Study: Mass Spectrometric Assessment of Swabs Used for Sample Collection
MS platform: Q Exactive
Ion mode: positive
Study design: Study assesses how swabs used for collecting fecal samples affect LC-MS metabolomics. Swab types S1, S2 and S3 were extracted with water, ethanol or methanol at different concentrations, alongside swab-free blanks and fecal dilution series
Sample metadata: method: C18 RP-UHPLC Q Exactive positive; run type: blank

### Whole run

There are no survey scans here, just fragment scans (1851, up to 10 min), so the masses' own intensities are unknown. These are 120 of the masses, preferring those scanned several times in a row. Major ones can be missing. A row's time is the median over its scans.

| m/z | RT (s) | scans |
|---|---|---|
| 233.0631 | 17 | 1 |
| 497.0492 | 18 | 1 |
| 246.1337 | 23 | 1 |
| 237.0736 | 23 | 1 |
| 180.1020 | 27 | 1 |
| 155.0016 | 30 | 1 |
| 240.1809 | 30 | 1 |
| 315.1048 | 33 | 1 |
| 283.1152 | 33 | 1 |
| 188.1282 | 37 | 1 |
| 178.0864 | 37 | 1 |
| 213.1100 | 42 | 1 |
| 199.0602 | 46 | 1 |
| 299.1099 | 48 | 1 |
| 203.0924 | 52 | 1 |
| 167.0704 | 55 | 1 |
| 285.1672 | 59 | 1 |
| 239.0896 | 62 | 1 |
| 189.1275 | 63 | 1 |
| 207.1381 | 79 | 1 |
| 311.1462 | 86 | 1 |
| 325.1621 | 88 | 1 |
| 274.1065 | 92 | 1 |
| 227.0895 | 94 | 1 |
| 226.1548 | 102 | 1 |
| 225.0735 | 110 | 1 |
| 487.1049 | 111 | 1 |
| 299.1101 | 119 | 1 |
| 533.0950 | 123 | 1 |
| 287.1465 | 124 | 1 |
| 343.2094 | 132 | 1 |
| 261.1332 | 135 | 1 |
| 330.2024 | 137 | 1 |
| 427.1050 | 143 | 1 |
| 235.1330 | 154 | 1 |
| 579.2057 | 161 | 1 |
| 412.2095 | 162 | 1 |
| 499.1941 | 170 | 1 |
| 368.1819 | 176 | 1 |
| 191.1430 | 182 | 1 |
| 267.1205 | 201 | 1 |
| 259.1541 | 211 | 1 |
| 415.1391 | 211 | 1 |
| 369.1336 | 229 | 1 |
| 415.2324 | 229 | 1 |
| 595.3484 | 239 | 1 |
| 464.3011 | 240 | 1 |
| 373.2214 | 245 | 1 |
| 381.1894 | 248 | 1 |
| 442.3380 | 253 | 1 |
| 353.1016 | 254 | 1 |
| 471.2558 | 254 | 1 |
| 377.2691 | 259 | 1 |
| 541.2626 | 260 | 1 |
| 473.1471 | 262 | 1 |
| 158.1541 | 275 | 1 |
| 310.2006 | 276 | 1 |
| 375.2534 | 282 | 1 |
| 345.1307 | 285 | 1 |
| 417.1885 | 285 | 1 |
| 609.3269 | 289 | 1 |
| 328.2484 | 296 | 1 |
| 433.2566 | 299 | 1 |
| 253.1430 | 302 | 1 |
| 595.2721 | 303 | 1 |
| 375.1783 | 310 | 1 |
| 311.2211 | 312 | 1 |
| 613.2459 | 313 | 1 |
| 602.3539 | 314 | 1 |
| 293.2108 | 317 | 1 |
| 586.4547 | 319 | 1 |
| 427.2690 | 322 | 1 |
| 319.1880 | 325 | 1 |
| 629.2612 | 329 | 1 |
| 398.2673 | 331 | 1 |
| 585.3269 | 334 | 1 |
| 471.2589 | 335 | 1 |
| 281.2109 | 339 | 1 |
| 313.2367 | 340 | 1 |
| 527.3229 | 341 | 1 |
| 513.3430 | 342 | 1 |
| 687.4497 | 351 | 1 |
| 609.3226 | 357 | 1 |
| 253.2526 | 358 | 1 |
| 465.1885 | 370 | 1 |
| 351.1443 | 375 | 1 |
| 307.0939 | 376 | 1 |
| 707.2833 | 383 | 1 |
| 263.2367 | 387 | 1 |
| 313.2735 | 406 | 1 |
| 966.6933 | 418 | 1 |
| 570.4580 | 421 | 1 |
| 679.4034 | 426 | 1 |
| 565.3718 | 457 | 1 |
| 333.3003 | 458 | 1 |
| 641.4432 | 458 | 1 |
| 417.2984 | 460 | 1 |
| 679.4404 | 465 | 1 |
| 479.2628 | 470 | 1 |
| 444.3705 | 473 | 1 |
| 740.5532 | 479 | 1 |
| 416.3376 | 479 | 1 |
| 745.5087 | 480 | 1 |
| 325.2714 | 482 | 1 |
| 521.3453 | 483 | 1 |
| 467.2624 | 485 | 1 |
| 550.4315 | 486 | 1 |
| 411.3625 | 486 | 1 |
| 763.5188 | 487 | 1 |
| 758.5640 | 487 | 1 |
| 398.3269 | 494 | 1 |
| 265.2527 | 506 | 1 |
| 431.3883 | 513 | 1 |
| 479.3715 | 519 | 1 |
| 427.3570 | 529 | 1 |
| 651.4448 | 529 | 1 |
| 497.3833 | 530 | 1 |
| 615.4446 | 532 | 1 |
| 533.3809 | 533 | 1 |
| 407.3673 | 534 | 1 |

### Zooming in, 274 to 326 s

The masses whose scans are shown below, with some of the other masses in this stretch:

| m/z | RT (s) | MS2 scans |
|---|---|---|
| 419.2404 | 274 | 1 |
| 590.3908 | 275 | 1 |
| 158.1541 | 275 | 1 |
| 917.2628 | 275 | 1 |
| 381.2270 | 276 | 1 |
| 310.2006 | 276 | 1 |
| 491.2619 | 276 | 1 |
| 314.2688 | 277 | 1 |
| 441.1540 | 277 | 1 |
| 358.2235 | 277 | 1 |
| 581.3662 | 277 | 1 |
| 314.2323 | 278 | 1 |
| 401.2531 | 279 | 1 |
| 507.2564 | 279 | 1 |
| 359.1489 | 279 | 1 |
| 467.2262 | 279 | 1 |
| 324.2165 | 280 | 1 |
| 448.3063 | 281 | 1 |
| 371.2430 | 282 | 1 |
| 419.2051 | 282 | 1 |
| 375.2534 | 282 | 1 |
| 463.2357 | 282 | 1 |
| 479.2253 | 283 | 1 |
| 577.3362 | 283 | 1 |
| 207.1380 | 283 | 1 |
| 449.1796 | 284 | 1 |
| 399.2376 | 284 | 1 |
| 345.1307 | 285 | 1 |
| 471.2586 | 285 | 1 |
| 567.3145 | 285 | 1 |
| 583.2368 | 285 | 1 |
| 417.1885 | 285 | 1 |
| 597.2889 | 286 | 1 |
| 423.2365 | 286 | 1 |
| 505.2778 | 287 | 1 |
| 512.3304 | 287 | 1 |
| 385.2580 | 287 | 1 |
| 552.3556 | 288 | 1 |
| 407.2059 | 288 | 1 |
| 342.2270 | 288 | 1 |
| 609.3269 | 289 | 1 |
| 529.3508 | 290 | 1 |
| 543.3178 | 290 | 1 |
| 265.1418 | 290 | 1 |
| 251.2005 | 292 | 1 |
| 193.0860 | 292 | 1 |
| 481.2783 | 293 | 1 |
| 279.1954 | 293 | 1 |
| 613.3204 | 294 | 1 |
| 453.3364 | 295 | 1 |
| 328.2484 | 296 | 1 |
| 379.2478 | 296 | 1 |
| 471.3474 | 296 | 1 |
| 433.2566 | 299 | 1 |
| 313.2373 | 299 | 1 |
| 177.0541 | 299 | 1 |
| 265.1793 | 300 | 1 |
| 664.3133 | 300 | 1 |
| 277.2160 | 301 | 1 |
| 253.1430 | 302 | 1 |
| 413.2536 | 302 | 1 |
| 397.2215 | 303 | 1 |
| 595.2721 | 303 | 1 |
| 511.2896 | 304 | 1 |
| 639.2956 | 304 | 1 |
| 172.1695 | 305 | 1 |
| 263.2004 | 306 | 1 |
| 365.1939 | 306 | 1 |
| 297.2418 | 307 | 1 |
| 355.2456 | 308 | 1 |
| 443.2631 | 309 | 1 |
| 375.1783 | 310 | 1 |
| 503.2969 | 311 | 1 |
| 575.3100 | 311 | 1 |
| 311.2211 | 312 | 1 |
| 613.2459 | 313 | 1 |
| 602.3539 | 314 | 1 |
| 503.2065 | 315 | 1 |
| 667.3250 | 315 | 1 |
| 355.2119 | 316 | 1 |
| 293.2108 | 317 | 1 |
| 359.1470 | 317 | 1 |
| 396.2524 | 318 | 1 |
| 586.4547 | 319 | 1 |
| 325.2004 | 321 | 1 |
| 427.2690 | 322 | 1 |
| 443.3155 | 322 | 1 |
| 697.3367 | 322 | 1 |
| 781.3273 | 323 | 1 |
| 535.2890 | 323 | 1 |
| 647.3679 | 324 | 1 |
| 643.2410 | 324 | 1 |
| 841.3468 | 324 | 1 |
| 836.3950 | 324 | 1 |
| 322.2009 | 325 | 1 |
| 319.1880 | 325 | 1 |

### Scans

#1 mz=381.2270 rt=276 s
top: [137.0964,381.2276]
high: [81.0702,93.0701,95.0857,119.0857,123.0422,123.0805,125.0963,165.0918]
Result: Tentative composition C21H33O6+. Estimated probability 0.63.
Peak formulas, by exact mass: 81.0702 = C6H9+ | 93.0701 = C7H9+ | 95.0857 = C7H11+ | 119.0857 = C9H11+ | 123.0805 = C8H11O+ | 137.0964 = C9H13O+ | 165.0918 = C10H13O2+ | 381.2276 = C21H33O6+ precursor

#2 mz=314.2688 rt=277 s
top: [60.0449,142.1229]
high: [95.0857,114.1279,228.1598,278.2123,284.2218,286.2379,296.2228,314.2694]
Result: The ion is C18H36NO3+. Estimated probability 1.00.
Peak formulas, by exact mass: 60.0449 = C2H6NO+ | 95.0857 = C7H11+ | 114.1279 = C7H16N+ | 142.1229 = C8H16NO+ | 228.1598 = C12H22NO3+ (C6H14 lost) | 284.2218 = C16H30NO3+ (C2H6 lost) | 286.2379 = C16H32NO3+ (C2H4 lost) | 314.2694 = C18H36NO3+ precursor

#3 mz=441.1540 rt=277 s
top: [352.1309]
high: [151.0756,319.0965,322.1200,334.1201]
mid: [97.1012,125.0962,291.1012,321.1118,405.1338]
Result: Tentative composition C24H25O8+. Estimated probability 0.56.
Peak formulas, by exact mass: 97.1012 = C7H13+ | 151.0756 = C9H11O2+ | 291.1012 = C19H15O3+ | 319.0965 = C20H15O4+ | 321.1118 = C20H17O4+ | 322.1200 = C20H18O4+• | 334.1201 = C21H18O4+• | 352.1309 = C21H20O5+• | 405.1338 = C24H21O6+ (2 H2O lost)

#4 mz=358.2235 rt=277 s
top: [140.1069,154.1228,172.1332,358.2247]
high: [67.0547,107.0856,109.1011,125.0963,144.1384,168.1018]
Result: Tentative composition C18H32NO6+. This ion alone may not settle the call. Estimated probability 0.77.
Peak formulas, by exact mass: 67.0547 = C5H7+ | 107.0856 = C8H11+ | 109.1011 = C8H13+ | 140.1069 = C8H14NO+ | 144.1384 = C8H18NO+ | 154.1228 = C9H16NO+ | 168.1018 = C9H14NO2+ | 172.1332 = C9H18NO2+ | 358.2247 = C18H32NO6+ precursor

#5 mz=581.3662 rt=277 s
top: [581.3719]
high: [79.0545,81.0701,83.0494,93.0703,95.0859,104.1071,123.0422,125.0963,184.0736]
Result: Small ions: 104.1071 C5H14NO+, 95.0859 C7H11+, 93.0703 C7H9+, 83.0494 C5H7O+, 81.0701 C6H9+, 79.0545 C6H7+. Commonly read as 104.1071 (choline), though other structures fit. No formula scored well. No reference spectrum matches.

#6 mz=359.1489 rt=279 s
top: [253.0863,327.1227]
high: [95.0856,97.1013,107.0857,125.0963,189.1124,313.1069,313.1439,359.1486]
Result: Ion C20H23O6+, likely [M+H]+ of C20H22O6; structure open. Estimated probability 0.94.
Peak formulas, by exact mass: 95.0856 = C7H11+ | 97.1013 = C7H13+ | 107.0857 = C8H11+ | 189.1124 = C9H17O4+ | 253.0863 = C16H13O3+ | 313.1069 = C18H17O5+ (C2H6O lost) | 313.1439 = C19H21O4+ (CH2O2 lost) | 327.1227 = C19H19O5+ (CH4O lost) | 359.1486 = C20H23O6+ precursor
Structure candidates for C20H22O6 [M+H]+, most likely first: COc1cc(-c2cc3cc(CCCO)cc(OC)c3o2)cc(OC)c1O 22% | something else 78%

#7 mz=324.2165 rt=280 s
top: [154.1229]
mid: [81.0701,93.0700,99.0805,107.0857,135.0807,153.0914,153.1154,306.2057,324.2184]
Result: The ion is C18H30NO4+. Estimated probability 1.00.
Peak formulas, by exact mass: 81.0701 = C6H9+ | 93.0700 = C7H9+ | 99.0805 = C6H11O+ | 107.0857 = C8H11+ | 135.0807 = C9H11O+ | 153.0914 = C9H13O2+ | 154.1229 = C9H16NO+ | 306.2057 = C18H28NO3+ (H2O lost) | 324.2184 = C18H30NO4+ precursor

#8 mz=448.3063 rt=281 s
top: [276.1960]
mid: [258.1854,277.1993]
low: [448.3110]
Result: The ion is C26H42NO5+. Estimated probability 0.99.
Peak formulas, by exact mass: 258.1854 = C17H24NO+ | 276.1960 = C17H26NO2+ | 448.3110 = C26H42NO5+ precursor

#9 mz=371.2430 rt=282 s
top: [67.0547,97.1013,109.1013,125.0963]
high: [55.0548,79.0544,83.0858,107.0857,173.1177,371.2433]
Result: Ion C20H35O6+, likely [M+H]+ of C20H34O6; structure open. Estimated probability 0.79.
Peak formulas, by exact mass: 55.0548 = C4H7+ | 67.0547 = C5H7+ | 79.0544 = C6H7+ | 83.0858 = C6H11+ | 97.1013 = C7H13+ | 107.0857 = C8H11+ | 109.1013 = C8H13+ | 173.1177 = C9H17O3+ | 371.2433 = C20H35O6+ precursor

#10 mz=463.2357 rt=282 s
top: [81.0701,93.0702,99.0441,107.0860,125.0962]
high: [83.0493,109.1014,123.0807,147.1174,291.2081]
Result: Small ions: 147.1174 C11H15+, 123.0807 C8H11O+, 109.1014 C8H13+, 107.0860 C8H11+, 99.0441 C5H7O2+, 93.0702 C7H9+, 83.0493 C5H7O+, 81.0701 C6H9+. Formula candidates: C24H36N2O5P+, score 0.25. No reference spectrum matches.

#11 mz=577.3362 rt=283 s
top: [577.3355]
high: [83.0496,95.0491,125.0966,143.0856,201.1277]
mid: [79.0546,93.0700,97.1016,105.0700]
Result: Small ions: 143.0856 C11H11+, 105.0700 C8H9+, 97.1016 C7H13+, 95.0491 C6H7O+, 93.0700 C7H9+, 83.0496 C5H7O+, 79.0546 C6H7+. No formula scored well. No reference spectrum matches.

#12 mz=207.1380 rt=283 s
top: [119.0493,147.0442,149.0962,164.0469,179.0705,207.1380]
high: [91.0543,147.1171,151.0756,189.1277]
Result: The ion is C13H19O2+. Estimated probability 0.99.
Peak formulas, by exact mass: 91.0543 = C7H7+ | 119.0493 = C8H7O+ (C5H12O lost) | 147.1171 = C11H15+ (C2H4O2 lost) | 149.0962 = C10H13O+ (C3H6O lost) | 151.0756 = C9H11O2+ (C4H8 lost) | 189.1277 = C13H17O+ (H2O lost) | 207.1380 = C13H19O2+ precursor

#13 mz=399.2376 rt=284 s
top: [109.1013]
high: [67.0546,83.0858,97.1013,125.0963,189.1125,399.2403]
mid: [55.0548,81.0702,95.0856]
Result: Ion C21H35O7+, likely [M+H]+ of C21H34O7; structure open. Estimated probability 0.71.
Peak formulas, by exact mass: 55.0548 = C4H7+ | 67.0546 = C5H7+ | 81.0702 = C6H9+ | 83.0858 = C6H11+ | 95.0856 = C7H11+ | 97.1013 = C7H13+ | 109.1013 = C8H13+ | 189.1125 = C9H17O4+ | 399.2403 = C21H35O7+ precursor

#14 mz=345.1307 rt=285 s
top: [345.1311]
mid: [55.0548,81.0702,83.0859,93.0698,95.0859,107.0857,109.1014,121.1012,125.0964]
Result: Small ions: 109.1014 C8H13+, 107.0857 C8H11+, 95.0859 C7H11+, 93.0698 C7H9+, 83.0859 C6H11+, 81.0702 C6H9+, 55.0548 C4H7+. No formula scored well. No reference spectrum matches.

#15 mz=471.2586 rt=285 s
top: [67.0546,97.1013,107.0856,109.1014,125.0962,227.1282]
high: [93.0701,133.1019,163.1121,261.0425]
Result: Tentative composition C24H39O9+. A better scan would help confirm this. Estimated probability 0.80.
Peak formulas, by exact mass: 67.0546 = C5H7+ | 93.0701 = C7H9+ | 97.1013 = C7H13+ | 107.0856 = C8H11+ | 109.1014 = C8H13+ | 133.1019 = C10H13+ | 163.1121 = C11H15O+ | 227.1282 = C12H19O4+

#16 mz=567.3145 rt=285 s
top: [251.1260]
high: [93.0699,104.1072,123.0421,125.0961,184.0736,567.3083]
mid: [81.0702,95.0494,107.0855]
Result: Small ions: 107.0855 C8H11+, 104.1072 C5H14NO+, 95.0494 C6H7O+, 93.0699 C7H9+, 81.0702 C6H9+. Commonly read as 104.1072 (choline), though other structures fit. No formula scored well. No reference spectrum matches.

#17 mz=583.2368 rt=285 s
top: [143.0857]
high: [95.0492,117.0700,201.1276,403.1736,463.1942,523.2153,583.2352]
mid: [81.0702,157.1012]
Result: Tentative composition C26H40NaO13+. Estimated probability 0.74.
Peak formulas, by exact mass: 81.0702 = C6H9+ | 95.0492 = C6H7O+ | 117.0700 = C9H9+ | 143.0857 = C11H11+ | 157.1012 = C12H13+ | 201.1276 = C14H17O+ | 403.1736 = C20H28NaO7+ | 463.1942 = C22H32NaO9+ | 523.2153 = C24H36NaO11+ (C2H4O2 lost) | 583.2352 = C26H40NaO13+ precursor

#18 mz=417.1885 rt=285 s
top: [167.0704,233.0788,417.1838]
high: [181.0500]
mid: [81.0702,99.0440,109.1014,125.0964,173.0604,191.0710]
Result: Small ions: 109.1014 C8H13+, 99.0440 C5H7O2+, 81.0702 C6H9+. Formula candidates: C21H30NaO7+, score 0.17. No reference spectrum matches.

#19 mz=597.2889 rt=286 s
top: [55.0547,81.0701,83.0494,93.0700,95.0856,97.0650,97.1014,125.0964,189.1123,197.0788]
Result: Small ions: 97.1014 C7H13+, 97.0650 C6H9O+, 95.0856 C7H11+, 93.0700 C7H9+, 83.0494 C5H7O+, 81.0701 C6H9+, 55.0547 C4H7+. No formula scored well. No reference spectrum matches.

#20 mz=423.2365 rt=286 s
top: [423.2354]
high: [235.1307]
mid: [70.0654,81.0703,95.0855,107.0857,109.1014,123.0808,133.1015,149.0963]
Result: Small ions: 149.0963 C10H13O+, 133.1015 C10H13+, 123.0808 C8H11O+, 109.1014 C8H13+, 107.0857 C8H11+, 95.0855 C7H11+, 81.0703 C6H9+, 70.0654 C4H8N+. Commonly read as 70.0654 (proline immonium), though other structures fit. No formula scored well. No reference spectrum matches.

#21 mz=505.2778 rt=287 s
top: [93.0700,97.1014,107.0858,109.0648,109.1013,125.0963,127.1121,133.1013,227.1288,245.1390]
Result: Small ions: 133.1013 C10H13+, 127.1121 C8H15O+, 109.1013 C8H13+, 109.0648 C7H9O+, 107.0858 C8H11+, 97.1014 C7H13+, 93.0700 C7H9+. No formula scored well. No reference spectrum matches.

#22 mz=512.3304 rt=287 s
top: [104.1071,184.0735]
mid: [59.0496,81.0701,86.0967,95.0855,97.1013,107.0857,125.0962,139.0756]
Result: Small ions: 107.0857 C8H11+, 104.1071 C5H14NO+, 97.1013 C7H13+, 95.0855 C7H11+, 86.0967 C5H12N+, 81.0701 C6H9+, 59.0496 C3H7O+. Commonly read as 104.1071 (choline), though other structures fit. No formula scored well. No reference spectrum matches.

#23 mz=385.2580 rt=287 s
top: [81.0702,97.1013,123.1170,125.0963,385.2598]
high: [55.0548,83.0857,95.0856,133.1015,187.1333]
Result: Tentative composition C21H37O6+. Estimated probability 0.81.
Peak formulas, by exact mass: 55.0548 = C4H7+ | 81.0702 = C6H9+ | 83.0857 = C6H11+ | 95.0856 = C7H11+ | 97.1013 = C7H13+ | 123.1170 = C9H15+ | 133.1015 = C10H13+ | 187.1333 = C10H19O3+ | 385.2598 = C21H37O6+ precursor

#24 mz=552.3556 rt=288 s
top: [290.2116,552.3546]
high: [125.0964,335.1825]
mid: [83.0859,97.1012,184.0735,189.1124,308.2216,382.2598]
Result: Small ions: 97.1012 C7H13+, 83.0859 C6H11+. No formula scored well. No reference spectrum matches.

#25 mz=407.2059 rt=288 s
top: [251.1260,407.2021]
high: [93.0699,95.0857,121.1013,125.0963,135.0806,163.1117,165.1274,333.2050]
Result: Mass differences fit C2H2O3 to 333.2050. Small ions: 165.1274 C11H17O+, 163.1117 C11H15O+, 135.0806 C9H11O+, 95.0857 C7H11+, 93.0699 C7H9+. No formula scored well. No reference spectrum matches.

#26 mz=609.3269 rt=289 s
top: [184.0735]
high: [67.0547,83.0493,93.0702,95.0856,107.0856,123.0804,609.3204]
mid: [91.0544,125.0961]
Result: Small ions: 123.0804 C8H11O+, 107.0856 C8H11+, 95.0856 C7H11+, 93.0702 C7H9+, 91.0544 C7H7+, 83.0493 C5H7O+, 67.0547 C5H7+. Commonly read as 91.0544 (benzyl or tropylium), though other structures fit. No formula scored well. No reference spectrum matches.

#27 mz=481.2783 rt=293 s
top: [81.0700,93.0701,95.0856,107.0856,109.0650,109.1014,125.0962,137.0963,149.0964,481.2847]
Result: Small ions: 149.0964 C10H13O+, 137.0963 C9H13O+, 109.1014 C8H13+, 109.0650 C7H9O+, 107.0856 C8H11+, 95.0856 C7H11+, 93.0701 C7H9+, 81.0700 C6H9+. Formula candidates: C26H41O8+, score 0.46. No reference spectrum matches.

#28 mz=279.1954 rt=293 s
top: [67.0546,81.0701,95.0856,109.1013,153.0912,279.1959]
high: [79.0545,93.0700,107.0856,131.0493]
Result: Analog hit: FA 18:4 | [M+H]+ | delta +1.9793 | +O -CH2. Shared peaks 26, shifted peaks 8. Likely C17H26O3, observed as [M+H]+. Treat the relationship as a lead only.
Peak formulas, by exact mass: 67.0546 = C5H7+ | 79.0545 = C6H7+ | 81.0701 = C6H9+ | 93.0700 = C7H9+ | 95.0856 = C7H11+ | 107.0856 = C8H11+ | 109.1013 = C8H13+ | 131.0493 = C9H7O+ | 153.0912 = C9H13O2+ | 279.1959 = C17H27O3+ precursor

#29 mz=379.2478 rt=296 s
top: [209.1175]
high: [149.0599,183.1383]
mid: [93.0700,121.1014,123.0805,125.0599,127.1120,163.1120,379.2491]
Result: The ion is C22H35O5+. Estimated probability 1.00.
Peak formulas, by exact mass: 93.0700 = C7H9+ | 123.0805 = C8H11O+ | 125.0599 = C7H9O2+ | 127.1120 = C8H15O+ | 149.0599 = C9H9O2+ | 163.1120 = C11H15O+ | 183.1383 = C11H19O2+ | 209.1175 = C12H17O3+ | 379.2491 = C22H35O5+ precursor

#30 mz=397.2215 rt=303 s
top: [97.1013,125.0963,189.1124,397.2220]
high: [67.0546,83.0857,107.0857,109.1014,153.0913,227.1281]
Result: Tentative composition C21H33O7+. This ion alone may not settle the call. Estimated probability 0.89.
Peak formulas, by exact mass: 67.0546 = C5H7+ | 83.0857 = C6H11+ | 97.1013 = C7H13+ | 107.0857 = C8H11+ | 109.1014 = C8H13+ | 153.0913 = C9H13O2+ | 189.1124 = C9H17O4+ | 227.1281 = C12H19O4+ | 397.2220 = C21H33O7+ precursor

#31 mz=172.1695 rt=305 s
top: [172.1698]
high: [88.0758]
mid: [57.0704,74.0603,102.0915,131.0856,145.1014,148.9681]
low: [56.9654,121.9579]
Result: Ion C10H22NO+, likely [M+H]+ of C10H21NO; structure open. Estimated probability 0.93.
Peak formulas, by exact mass: 57.0704 = C4H9+ | 74.0603 = C3H8NO+ (C7H14 lost) | 88.0758 = C4H10NO+ (C6H12 lost) | 102.0915 = C5H12NO+ (C5H10 lost) | 172.1698 = C10H22NO+ precursor

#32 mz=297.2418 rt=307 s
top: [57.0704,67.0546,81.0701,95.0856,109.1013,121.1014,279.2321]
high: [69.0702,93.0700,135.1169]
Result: The ion is C18H33O3+. Estimated probability 1.00.
Peak formulas, by exact mass: 57.0704 = C4H9+ | 67.0546 = C5H7+ | 69.0702 = C5H9+ | 81.0701 = C6H9+ | 93.0700 = C7H9+ | 95.0856 = C7H11+ | 109.1013 = C8H13+ | 135.1169 = C10H15+ | 279.2321 = C18H31O2+ (H2O lost)

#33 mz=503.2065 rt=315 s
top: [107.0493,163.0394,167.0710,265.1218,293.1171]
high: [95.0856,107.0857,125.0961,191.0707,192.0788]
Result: Tentative composition C30H31O7+. Estimated probability 0.63.
Peak formulas, by exact mass: 95.0856 = C7H11+ | 107.0493 = C7H7O+ | 107.0857 = C8H11+ | 163.0394 = C9H7O3+ | 167.0710 = C9H11O3+ | 191.0707 = C11H11O3+ | 192.0788 = C11H12O3+• | 265.1218 = C18H17O2+ | 293.1171 = C19H17O3+

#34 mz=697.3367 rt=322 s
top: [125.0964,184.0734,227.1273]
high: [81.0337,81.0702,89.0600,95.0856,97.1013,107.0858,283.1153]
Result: Small ions: 107.0858 C8H11+, 97.1013 C7H13+, 95.0856 C7H11+, 89.0600 C4H9O2+, 81.0702 C6H9+, 81.0337 C5H5O+. Commonly read as 89.0600 (polyethylene glycol unit), though other structures fit. No formula scored well. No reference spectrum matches.

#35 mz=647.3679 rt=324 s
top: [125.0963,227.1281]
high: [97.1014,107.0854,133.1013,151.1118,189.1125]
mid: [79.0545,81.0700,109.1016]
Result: Small ions: 151.1118 C10H15O+, 133.1013 C10H13+, 109.1016 C8H13+, 107.0854 C8H11+, 97.1014 C7H13+, 81.0700 C6H9+, 79.0545 C6H7+. No formula scored well. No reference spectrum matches.

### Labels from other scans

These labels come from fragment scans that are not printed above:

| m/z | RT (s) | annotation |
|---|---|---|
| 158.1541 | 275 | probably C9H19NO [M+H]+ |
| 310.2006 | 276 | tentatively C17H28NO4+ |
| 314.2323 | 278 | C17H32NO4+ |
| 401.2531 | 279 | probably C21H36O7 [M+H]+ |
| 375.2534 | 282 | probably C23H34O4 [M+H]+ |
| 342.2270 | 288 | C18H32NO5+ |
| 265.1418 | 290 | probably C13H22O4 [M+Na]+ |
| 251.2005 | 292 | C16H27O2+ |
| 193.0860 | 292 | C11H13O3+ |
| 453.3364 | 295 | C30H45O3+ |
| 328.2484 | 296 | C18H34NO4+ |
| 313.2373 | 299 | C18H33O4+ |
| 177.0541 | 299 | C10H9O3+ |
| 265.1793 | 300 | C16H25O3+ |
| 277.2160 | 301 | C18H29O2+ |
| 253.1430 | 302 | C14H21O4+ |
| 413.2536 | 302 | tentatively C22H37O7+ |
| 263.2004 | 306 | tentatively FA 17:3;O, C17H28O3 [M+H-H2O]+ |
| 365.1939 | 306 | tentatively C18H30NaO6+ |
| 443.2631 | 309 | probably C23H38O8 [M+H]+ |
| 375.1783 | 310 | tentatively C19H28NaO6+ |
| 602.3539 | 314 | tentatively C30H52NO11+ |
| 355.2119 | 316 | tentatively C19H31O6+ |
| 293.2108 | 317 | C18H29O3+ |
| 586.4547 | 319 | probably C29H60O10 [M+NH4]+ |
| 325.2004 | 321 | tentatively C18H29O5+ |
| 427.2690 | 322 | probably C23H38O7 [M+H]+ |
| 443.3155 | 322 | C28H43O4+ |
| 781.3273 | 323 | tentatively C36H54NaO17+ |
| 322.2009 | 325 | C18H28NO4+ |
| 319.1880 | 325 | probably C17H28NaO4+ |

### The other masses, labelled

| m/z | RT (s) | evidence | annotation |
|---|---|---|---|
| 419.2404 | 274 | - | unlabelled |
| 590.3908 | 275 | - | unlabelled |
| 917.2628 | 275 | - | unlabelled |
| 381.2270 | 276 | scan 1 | tentatively C21H33O6+ |
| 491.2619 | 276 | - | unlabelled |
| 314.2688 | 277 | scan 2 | C18H36NO3+ |
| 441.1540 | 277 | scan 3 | tentatively C24H25O8+ |
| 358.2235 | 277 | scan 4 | tentatively C18H32NO6+ |
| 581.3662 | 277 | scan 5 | unlabelled |
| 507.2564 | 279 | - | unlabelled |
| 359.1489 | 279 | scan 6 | probably C20H22O6 [M+H]+ |
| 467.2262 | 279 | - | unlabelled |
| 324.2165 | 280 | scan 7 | C18H30NO4+ |
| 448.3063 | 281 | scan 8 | C26H42NO5+ |
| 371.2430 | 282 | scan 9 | probably C20H34O6 [M+H]+ |
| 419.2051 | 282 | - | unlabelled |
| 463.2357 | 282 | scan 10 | unlabelled |
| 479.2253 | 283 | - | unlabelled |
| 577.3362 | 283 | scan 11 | unlabelled |
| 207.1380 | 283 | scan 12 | C13H19O2+ |
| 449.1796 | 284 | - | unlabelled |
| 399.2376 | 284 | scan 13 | probably C21H34O7 [M+H]+ |
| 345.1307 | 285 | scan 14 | unlabelled |
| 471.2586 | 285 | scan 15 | tentatively C24H39O9+ |
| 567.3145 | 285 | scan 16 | unlabelled |
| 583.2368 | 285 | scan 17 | tentatively C26H40NaO13+ |
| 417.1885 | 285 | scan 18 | unlabelled |
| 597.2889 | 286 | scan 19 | unlabelled |
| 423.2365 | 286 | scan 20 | unlabelled |
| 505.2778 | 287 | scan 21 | unlabelled |
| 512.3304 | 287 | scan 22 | unlabelled |
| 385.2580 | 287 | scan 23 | tentatively C21H37O6+ |
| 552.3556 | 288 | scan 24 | unlabelled |
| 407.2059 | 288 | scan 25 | unlabelled |
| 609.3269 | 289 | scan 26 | unlabelled |
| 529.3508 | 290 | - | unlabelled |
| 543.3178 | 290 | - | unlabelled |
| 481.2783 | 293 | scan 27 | unlabelled |
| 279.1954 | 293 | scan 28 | probably C17H26O3 [M+H]+ |
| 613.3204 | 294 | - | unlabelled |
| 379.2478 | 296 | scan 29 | C22H35O5+ |
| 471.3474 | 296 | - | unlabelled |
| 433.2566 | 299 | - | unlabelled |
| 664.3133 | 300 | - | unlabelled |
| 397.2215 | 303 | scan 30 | tentatively C21H33O7+ |
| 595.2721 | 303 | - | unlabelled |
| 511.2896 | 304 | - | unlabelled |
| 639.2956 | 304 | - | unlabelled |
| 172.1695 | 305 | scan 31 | probably C10H21NO [M+H]+ |
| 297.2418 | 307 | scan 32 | C18H33O3+ |
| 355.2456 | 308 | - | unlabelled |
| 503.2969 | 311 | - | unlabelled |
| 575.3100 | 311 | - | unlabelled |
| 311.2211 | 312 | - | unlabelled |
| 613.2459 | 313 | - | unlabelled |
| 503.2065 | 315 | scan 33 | tentatively C30H31O7+ |
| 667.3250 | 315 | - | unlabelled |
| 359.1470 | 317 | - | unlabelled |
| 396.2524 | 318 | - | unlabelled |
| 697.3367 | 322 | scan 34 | unlabelled |
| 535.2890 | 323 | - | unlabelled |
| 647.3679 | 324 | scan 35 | unlabelled |
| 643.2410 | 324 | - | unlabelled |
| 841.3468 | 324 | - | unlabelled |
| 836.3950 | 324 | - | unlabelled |